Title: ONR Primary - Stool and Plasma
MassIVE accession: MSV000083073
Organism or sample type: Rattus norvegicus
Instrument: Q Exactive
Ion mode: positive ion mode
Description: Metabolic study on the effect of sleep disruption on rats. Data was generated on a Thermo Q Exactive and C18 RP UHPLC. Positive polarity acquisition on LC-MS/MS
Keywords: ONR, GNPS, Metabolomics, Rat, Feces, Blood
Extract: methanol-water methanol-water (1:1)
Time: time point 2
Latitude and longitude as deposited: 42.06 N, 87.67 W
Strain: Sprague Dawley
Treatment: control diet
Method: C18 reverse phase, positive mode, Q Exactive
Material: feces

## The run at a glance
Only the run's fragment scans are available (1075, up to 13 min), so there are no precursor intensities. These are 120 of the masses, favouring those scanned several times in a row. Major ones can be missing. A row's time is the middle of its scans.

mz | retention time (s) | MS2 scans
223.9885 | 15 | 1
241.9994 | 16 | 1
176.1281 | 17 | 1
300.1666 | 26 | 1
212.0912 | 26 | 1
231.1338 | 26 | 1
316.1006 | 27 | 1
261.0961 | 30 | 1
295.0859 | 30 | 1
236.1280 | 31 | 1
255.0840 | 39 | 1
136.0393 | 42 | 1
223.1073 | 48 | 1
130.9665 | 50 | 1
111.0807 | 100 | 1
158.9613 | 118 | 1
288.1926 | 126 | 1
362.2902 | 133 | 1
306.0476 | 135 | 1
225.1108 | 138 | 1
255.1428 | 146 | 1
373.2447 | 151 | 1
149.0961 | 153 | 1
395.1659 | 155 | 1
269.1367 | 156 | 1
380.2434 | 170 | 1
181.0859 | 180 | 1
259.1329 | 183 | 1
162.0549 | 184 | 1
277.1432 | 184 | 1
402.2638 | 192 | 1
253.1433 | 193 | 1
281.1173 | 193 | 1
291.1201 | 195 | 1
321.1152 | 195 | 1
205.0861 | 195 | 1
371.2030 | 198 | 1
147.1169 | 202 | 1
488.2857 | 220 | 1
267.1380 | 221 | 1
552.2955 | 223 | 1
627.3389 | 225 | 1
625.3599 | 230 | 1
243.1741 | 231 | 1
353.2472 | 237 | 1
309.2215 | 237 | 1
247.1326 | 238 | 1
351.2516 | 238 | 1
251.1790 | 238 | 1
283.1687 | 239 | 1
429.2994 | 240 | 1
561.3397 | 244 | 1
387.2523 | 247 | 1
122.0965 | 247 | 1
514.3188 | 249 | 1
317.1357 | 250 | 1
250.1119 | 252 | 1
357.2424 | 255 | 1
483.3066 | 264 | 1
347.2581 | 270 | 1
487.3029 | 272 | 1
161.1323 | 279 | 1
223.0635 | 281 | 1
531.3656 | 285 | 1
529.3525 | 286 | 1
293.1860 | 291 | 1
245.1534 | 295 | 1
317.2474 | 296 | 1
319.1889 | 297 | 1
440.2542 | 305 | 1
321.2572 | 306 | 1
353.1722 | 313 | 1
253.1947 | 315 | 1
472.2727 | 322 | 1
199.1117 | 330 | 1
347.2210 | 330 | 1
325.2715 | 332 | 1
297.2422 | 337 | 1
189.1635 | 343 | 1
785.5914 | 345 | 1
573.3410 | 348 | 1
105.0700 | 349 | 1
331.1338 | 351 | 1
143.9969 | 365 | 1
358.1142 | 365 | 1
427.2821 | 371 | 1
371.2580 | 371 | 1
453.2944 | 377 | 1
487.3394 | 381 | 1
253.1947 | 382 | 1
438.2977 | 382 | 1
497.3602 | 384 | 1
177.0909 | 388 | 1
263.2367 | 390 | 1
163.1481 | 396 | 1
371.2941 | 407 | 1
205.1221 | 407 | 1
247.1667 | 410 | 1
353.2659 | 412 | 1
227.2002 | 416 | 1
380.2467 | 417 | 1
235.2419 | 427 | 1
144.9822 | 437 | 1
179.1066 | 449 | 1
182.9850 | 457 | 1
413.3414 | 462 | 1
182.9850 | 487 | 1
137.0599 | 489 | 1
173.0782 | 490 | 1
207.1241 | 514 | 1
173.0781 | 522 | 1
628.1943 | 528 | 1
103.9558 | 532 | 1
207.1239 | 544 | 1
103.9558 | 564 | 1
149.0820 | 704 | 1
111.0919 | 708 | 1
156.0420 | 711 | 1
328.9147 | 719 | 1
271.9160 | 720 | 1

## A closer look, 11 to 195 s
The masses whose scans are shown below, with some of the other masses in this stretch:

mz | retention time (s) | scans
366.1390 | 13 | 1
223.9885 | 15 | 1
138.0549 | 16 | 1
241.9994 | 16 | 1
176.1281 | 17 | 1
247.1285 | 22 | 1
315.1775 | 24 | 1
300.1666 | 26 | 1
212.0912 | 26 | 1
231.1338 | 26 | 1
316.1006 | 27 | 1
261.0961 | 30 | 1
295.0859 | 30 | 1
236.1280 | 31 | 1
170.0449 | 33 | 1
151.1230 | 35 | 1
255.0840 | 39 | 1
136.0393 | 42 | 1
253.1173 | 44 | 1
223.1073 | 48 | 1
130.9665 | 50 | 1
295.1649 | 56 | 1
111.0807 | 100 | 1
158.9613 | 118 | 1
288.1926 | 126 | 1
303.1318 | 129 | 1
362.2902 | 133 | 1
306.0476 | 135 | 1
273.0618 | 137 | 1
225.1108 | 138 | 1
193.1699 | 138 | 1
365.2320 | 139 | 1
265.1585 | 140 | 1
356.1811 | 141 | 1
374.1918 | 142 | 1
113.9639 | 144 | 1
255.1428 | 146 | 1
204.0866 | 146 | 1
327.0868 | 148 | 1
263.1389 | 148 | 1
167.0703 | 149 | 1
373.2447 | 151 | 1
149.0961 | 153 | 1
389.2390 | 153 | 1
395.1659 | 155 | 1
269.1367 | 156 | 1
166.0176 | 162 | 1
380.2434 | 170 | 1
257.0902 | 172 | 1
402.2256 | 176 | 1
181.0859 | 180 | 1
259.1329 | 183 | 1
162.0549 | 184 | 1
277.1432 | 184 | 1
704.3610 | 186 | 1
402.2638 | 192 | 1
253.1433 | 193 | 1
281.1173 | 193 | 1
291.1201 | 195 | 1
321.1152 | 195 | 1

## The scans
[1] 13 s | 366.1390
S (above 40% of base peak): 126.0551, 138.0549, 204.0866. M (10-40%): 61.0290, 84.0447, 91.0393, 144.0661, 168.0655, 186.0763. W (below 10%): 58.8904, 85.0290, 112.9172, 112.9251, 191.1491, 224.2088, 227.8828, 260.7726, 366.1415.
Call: Ion formula C14H24NO10+; adduct and structure open. Confidence 1.00.
Peak assignments:
366.1415 = C14H24NO10+ (precursor)
204.0866 = C8H14NO5+
186.0763 = C8H12NO4+
168.0655 = C8H10NO3+
144.0661 = C6H10NO3+
138.0549 = C7H8NO2+
126.0551 = C6H8NO2+
91.0393 = C3H7O3+
85.0290 = C4H5O2+
84.0447 = C4H6NO+
61.0290 = C2H5O2+

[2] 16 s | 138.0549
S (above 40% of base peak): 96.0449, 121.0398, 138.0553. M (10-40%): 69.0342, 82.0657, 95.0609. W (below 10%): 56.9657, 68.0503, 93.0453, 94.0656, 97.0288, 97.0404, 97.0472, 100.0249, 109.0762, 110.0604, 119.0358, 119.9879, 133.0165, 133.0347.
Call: Ion formula C7H8NO2+; adduct and structure open. Confidence 0.96.
Peak assignments:
138.0553 = C7H8NO2+ (precursor)
110.0604 = C6H8NO+
97.0288 = C5H5O2+
96.0449 = C5H6NO+
82.0657 = C5H8N+
69.0342 = C4H5O+
68.0503 = C4H6N+

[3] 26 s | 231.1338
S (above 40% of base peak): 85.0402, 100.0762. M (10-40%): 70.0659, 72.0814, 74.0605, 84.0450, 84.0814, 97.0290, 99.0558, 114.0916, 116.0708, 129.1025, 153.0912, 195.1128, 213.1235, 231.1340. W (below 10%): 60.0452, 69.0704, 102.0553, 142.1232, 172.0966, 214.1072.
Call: Ion C10H19N2O4+, likely [M+H]+ of C10H18N2O4; structure open. Confidence 0.94.
Peak assignments:
231.1340 = C10H19N2O4+ (precursor)
214.1072 = C10H16NO4+
213.1235 = C10H17N2O3+
195.1128 = C10H15N2O2+
172.0966 = C8H14NO3+
153.0912 = C9H13O2+
142.1232 = C8H16NO+
129.1025 = C6H13N2O+
116.0708 = C5H10NO2+
114.0916 = C6H12NO+
102.0553 = C4H8NO2+
100.0762 = C5H10NO+
99.0558 = C4H7N2O+
97.0290 = C5H5O2+
85.0402 = C3H5N2O+
84.0814 = C5H10N+
84.0450 = C4H6NO+
74.0605 = C3H8NO+
72.0814 = C4H10N+
70.0659 = C4H8N+
69.0704 = C5H9+
60.0452 = C2H6NO+

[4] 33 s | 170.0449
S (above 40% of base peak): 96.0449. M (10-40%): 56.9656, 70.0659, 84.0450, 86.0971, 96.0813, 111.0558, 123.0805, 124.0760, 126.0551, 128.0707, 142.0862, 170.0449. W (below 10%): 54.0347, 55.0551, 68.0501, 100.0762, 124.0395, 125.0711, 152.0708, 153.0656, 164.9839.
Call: Ion formula C7H8NO4+; adduct and structure open. Confidence 1.00.
Peak assignments:
170.0449 = C7H8NO4+ (precursor)
126.0551 = C6H8NO2+
124.0395 = C6H6NO2+
96.0449 = C5H6NO+
84.0450 = C4H6NO+
70.0659 = C4H8N+
68.0501 = C4H6N+
55.0551 = C4H7+
54.0347 = C3H4N+

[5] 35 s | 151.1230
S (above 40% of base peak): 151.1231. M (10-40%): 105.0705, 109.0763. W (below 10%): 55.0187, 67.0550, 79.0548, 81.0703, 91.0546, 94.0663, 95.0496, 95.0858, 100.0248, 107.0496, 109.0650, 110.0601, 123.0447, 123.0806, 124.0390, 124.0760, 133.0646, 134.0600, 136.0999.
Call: Ion formula C9H15N2+; adduct and structure open. Confidence 0.94.
Peak assignments:
151.1231 = C9H15N2+ (precursor)
136.0999 = C8H12N2+•
109.0763 = C6H9N2+
105.0705 = C8H9+
95.0858 = C7H11+
94.0663 = C6H8N+
91.0546 = C7H7+
81.0703 = C6H9+
79.0548 = C6H7+
67.0550 = C5H7+

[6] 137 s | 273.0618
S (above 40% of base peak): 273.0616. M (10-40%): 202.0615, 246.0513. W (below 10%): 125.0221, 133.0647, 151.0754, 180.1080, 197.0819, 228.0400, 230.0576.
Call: Ion C12H9N4O4+, likely [M+H]+ of C12H8N4O4; structure open. Confidence 0.77.
Peak assignments:
273.0616 = C12H9N4O4+ (precursor)
246.0513 = C11H8N3O4+
228.0400 = C11H6N3O3+
202.0615 = C10H8N3O2+
133.0647 = C9H9O+
125.0221 = C4H3N3O2+•
Ranked candidates for C12H8N4O4 [M+H]+:
7-methyl-2,4-dioxo-1H-benzo[g]pteridine-8-carboxylic acid, Cc1cc2nc3c(=O)[nH]c(=O)[nH]c3nc2cc1C(=O)O (0.22)
8-methyl-2,4-dioxo-1H-benzo[g]pteridine-7-carboxylic acid, Cc1cc2nc3[nH]c(=O)[nH]c(=O)c3nc2cc1C(=O)O (0.06)
8-(1,3-benzodioxol-5-yl)-3,7-dihydropurine-2,6-dione, O=c1[nH]c(=O)c2[nH]c(-c3ccc4c(c3)OCO4)nc2[nH]1 (0.04)
other (0.68)

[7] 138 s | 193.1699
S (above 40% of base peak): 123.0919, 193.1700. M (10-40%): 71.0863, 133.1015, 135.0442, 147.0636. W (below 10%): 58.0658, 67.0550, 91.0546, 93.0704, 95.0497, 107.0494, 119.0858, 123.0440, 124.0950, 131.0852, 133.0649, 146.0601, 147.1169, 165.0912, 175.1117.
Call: Tentative composition C12H21N2+. Confidence 0.88.
Peak assignments:
193.1700 = C12H21N2+ (precursor)
147.1169 = C11H15+
133.1015 = C10H13+
123.0919 = C7H11N2+
71.0863 = C5H11+
58.0658 = C3H8N+

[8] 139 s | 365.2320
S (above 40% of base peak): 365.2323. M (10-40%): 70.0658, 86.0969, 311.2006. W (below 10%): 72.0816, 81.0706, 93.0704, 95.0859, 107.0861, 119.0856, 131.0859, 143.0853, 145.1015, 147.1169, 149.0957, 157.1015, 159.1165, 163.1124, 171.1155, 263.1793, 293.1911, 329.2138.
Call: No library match. Formula: undetermined. Neutral losses: 3 H2O to 311.2006. Fragments with one fitting formula: 163.1124 C11H15O+, 157.1015 C12H13+, 147.1169 C11H15+, 145.1015 C11H13+, 131.0859 C10H11+, 119.0856 C9H11+, 107.0861 C8H11+, 95.0859 C7H11+, 93.0704 C7H9+, 86.0969 C5H12N+, 81.0706 C6H9+, 70.0658 C4H8N+.

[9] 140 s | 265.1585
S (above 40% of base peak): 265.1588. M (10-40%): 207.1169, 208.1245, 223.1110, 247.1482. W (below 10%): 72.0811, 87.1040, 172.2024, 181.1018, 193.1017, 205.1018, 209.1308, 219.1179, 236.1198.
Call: Ion formula C19H21O+; adduct and structure open. Confidence 0.95.
Peak assignments:
265.1588 = C19H21O+ (precursor)
247.1482 = C19H19+
236.1198 = C17H16O+•
219.1179 = C17H15+
208.1245 = C16H16+•
207.1169 = C16H15+
205.1018 = C16H13+
193.1017 = C15H13+
181.1018 = C14H13+

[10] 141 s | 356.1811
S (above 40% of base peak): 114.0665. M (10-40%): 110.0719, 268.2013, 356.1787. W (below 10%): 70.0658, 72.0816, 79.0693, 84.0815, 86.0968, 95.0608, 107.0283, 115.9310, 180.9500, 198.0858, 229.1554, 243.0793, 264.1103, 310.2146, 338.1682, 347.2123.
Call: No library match. Formula candidates: C16H26N3O6+ 0.75. The first would be C16H25N3O6 as [M+H]+. Under C16H26N3O6+: assigned ions: 229.1554 C11H21N2O3+, 114.0665 C4H8N3O+, 110.0719 C5H8N3+, 95.0608 C5H7N2+, 86.0968 C5H12N+, 84.0815 C5H10N+, 72.0816 C4H10N+, 70.0658 C4H8N+.

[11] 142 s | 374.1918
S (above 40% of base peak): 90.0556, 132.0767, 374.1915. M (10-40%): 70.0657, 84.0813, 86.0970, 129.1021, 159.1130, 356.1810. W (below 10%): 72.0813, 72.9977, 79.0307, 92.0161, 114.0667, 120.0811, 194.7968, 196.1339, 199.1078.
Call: Formula only (level 4): C16H27N3O7, [M+H]+.
Peak assignments:
374.1915 = C16H28N3O7+ (precursor)
199.1078 = C9H15N2O3+
196.1339 = C11H18NO2+
159.1130 = C7H15N2O2+
132.0767 = C4H10N3O2+
129.1021 = C6H13N2O+
120.0811 = C8H10N+
114.0667 = C4H8N3O+
90.0556 = C3H8NO2+
86.0970 = C5H12N+
84.0813 = C5H10N+
72.0813 = C4H10N+
70.0657 = C4H8N+

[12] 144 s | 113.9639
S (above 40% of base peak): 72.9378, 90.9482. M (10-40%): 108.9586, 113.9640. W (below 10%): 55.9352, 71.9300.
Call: Likely iron adduct ion: FeC2H4NO+. Confidence 0.97.

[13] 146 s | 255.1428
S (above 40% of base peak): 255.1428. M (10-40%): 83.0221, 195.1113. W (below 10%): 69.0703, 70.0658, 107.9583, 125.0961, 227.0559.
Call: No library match. Formula: undetermined. Fragments with one fitting formula: 125.0961 C8H13O+, 70.0658 C4H8N+, 69.0703 C5H9+.

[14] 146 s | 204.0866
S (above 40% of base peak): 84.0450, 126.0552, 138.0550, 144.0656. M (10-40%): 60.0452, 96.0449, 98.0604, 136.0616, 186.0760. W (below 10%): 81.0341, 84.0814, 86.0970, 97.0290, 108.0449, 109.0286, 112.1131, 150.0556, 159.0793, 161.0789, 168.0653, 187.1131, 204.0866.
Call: Putatively N-acetylglucosamine (C8H15NO6, [M+H-H2O]+): CC(=O)NC1C(O)OC(CO)C(O)C1O Could also be N-Acetyl-D-Mannosamine (CC(=O)NC(C=O)C(O)C(O)C(O)CO).
Peak assignments:
204.0866 = C8H14NO5+ (precursor)
186.0760 = C8H12NO4+
168.0653 = C8H10NO3+
144.0656 = C6H10NO3+
138.0550 = C7H8NO2+
126.0552 = C6H8NO2+
109.0286 = C6H5O2+
108.0449 = C6H6NO+
98.0604 = C5H8NO+
97.0290 = C5H5O2+
96.0449 = C5H6NO+
84.0450 = C4H6NO+
81.0341 = C5H5O+
60.0452 = C2H6NO+

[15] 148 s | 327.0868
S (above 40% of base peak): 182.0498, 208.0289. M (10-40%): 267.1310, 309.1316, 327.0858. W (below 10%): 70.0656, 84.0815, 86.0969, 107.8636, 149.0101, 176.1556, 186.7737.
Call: [M+H]+ of C11H14N6O4S; best candidate, uncertain: CSc1nc(NC(=O)NC(C(=O)O)C(C)O)c2[nH]cnc2n1. Confidence 0.54.
Peak assignments:
327.0858 = C11H15N6O4S+ (precursor)
208.0289 = C7H6N5OS+
182.0498 = C6H8N5S+
86.0969 = C5H12N+
84.0815 = C5H10N+
70.0656 = C4H8N+
Ranked candidates for C11H14N6O4S [M+H]+:
CSc1nc(NC(=O)NC(C(=O)O)C(C)O)c2[nH]cnc2n1 (0.54)
other (0.46)

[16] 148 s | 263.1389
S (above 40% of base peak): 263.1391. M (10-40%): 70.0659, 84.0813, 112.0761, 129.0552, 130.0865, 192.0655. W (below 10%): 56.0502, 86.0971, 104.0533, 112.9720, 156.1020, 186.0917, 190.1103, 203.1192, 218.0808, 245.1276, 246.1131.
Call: Ion C14H19N2O3+, likely [M+H]+ of C14H18N2O3; structure open. Confidence 0.71.
Peak assignments:
263.1391 = C14H19N2O3+ (precursor)
246.1131 = C14H16NO3+
218.0808 = C12H12NO3+
203.1192 = C12H15N2O+
192.0655 = C10H10NO3+
190.1103 = C11H14N2O+•
186.0917 = C12H12NO+
156.1020 = C8H14NO2+
130.0865 = C6H12NO2+
129.0552 = C6H9O3+
112.0761 = C6H10NO+
86.0971 = C5H12N+
84.0813 = C5H10N+
70.0659 = C4H8N+
56.0502 = C3H6N+
Ranked candidates for C14H18N2O3 [M+H]+:
Prolylyphenylalanine, O=C(O)C(Cc1ccccc1)NC(=O)C1CCCN1 (0.15)
other (0.85)

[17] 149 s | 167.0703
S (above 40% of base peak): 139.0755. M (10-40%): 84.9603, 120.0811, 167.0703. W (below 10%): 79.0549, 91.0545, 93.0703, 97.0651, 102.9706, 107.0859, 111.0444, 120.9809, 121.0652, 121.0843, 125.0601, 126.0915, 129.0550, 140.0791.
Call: Level 4: C9H11O3+.
Peak assignments:
167.0703 = C9H11O3+ (precursor)
139.0755 = C8H11O2+
121.0652 = C8H9O+
93.0703 = C7H9+
79.0549 = C6H7+

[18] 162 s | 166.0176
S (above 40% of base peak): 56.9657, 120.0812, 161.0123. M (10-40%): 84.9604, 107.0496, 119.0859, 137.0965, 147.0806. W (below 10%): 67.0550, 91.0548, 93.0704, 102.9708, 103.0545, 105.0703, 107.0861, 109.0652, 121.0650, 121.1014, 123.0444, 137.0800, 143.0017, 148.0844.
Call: Likely calcium adduct ion: CaC6H8NO2+. Confidence 0.61.

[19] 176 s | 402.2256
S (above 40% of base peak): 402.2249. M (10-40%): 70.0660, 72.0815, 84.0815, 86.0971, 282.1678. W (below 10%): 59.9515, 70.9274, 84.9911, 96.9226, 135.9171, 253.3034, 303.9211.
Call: Tentative composition C21H33NNaO5+. Another ion of the same compound would help confirm this. Confidence 0.71.
Peak assignments:
402.2249 = C21H33NNaO5+ (precursor)
282.1678 = C13H25NNaO4+
86.0971 = C5H12N+
84.0815 = C5H10N+
72.0815 = C4H10N+
70.0660 = C4H8N+

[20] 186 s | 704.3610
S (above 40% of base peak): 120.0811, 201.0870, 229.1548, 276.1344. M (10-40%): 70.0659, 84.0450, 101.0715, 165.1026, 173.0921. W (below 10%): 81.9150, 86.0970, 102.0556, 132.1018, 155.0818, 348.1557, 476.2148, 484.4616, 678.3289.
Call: Ion C33H50N7O10+, likely [M+H]+ of C33H49N7O10; structure open. Confidence 0.96.
Peak assignments:
476.2148 = C22H30N5O7+
348.1557 = C17H22N3O5+
276.1344 = C14H18N3O3+
229.1548 = C11H21N2O3+
201.0870 = C8H13N2O4+
173.0921 = C7H13N2O3+
165.1026 = C9H13N2O+
155.0818 = C7H11N2O2+
132.1018 = C6H14NO2+
120.0811 = C8H10N+
102.0556 = C4H8NO2+
101.0715 = C4H9N2O+
86.0970 = C5H12N+
84.0450 = C4H6NO+
70.0659 = C4H8N+

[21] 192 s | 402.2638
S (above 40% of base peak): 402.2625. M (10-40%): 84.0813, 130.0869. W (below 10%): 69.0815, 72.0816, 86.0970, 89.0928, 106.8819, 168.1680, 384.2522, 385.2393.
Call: Ion formula C24H36NO4+; adduct and structure open. Confidence 0.94.
Peak assignments:
402.2625 = C24H36NO4+ (precursor)
385.2393 = C24H33O4+
130.0869 = C6H12NO2+
86.0970 = C5H12N+
84.0813 = C5H10N+
72.0816 = C4H10N+
Ranked candidates:
Aspochalasin D, CC1=CC2C=C(C)C(C)C3C(CC(C)C)N=C(O)C23C(=O)C=CC(O)C(O)CC1 as [M+H]+ (0.13)
Resibufogenin, CC12CCC(O)CC1CCC1C2CCC2(C)C(c3ccc(=O)oc3)CC3OC312 as [M+NH4]+ (0.11)
Aspochalasin S, CC1=CC2C=C(C)C(C)C3C(CC(C)C)NC(=O)C23C(=O)CC(O)C(=O)CCC1 as [M+H]+ (0.05)
other (0.71)

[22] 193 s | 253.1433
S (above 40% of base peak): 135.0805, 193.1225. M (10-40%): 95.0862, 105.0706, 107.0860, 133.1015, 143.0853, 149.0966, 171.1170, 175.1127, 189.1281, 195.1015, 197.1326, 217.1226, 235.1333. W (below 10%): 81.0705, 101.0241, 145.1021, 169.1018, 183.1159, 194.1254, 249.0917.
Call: Ion C14H21O4+, likely [M+H]+ of C14H20O4; structure open. Confidence 0.81.
Peak assignments:
235.1333 = C14H19O3+
217.1226 = C14H17O2+
195.1015 = C11H15O3+
193.1225 = C12H17O2+
189.1281 = C13H17O+
175.1127 = C12H15O+
171.1170 = C13H15+
169.1018 = C13H13+
149.0966 = C10H13O+
145.1021 = C11H13+
143.0853 = C11H11+
135.0805 = C9H11O+
133.1015 = C10H13+
107.0860 = C8H11+
105.0706 = C8H9+
101.0241 = C4H5O3+
95.0862 = C7H11+
81.0705 = C6H9+
Ranked candidates for C14H20O4 [M+H]+:
CC1CCC2CC(=O)OC3OC4(C)CCC1C23O4 (0.13)
other (0.87)

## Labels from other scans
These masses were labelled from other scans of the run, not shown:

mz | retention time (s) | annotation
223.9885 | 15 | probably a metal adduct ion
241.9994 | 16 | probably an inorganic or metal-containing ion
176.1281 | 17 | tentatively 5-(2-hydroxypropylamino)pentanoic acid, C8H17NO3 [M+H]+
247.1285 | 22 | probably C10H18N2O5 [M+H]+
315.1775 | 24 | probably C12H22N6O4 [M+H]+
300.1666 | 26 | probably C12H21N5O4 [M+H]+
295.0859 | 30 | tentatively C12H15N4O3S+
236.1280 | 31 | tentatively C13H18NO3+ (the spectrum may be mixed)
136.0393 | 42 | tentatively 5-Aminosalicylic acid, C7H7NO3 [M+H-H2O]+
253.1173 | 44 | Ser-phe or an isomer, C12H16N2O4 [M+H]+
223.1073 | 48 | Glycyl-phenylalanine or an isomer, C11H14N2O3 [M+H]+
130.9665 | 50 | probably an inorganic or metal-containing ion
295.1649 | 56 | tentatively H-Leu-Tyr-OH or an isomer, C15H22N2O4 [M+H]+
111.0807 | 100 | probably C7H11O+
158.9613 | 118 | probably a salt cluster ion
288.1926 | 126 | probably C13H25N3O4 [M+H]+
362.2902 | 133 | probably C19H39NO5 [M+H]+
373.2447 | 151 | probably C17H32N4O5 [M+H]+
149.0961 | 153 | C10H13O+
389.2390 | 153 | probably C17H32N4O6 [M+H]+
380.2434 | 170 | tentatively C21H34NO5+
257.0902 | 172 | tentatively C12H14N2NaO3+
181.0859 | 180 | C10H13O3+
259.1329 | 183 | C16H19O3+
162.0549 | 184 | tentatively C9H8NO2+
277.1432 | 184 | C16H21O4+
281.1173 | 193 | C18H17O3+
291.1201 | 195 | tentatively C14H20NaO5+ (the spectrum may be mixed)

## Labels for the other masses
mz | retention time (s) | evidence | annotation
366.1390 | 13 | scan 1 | C14H24NO10+
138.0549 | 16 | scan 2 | C7H8NO2+
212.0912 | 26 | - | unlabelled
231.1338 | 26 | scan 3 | probably C10H18N2O4 [M+H]+
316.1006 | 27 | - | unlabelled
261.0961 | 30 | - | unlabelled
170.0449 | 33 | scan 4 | C7H8NO4+
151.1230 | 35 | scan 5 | C9H15N2+
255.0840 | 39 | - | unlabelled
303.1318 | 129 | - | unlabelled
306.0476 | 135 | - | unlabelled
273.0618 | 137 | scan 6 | probably C12H8N4O4 [M+H]+
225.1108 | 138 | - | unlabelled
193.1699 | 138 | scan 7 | tentatively C12H21N2+
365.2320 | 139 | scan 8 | unlabelled
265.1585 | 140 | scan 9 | C19H21O+
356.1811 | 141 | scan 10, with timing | probably [M+H-H2O]+ of the molecule that gives 374.1918 (C16H27N3O7)
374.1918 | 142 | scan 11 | probably C16H27N3O7 [M+H]+
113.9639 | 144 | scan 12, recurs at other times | probably an iron adduct ion (perhaps background, or a peak's tail)
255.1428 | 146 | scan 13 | unlabelled
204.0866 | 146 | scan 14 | putatively N-acetylglucosamine or an isomer, C8H15NO6 [M+H-H2O]+
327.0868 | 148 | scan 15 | tentatively CSc1nc(NC(=O)NC(C(=O)O)C(C)O)c2[nH]cnc2n1, C11H14N6O4S [M+H]+
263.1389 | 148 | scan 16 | probably C14H18N2O3 [M+H]+
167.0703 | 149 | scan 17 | C9H11O3+
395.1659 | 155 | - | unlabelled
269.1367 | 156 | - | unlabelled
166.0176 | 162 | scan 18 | probably a calcium adduct ion
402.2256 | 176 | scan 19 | tentatively C21H33NNaO5+
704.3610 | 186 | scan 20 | probably C33H49N7O10 [M+H]+
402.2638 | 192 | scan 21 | C24H36NO4+
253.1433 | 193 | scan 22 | probably C14H20O4 [M+H]+
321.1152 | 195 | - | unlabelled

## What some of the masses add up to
- At 142 s, 2 masses probably come from one molecule, C16H27N3O7: 374.1918 [M+H]+ and 356.1811 [M+H-H2O]+.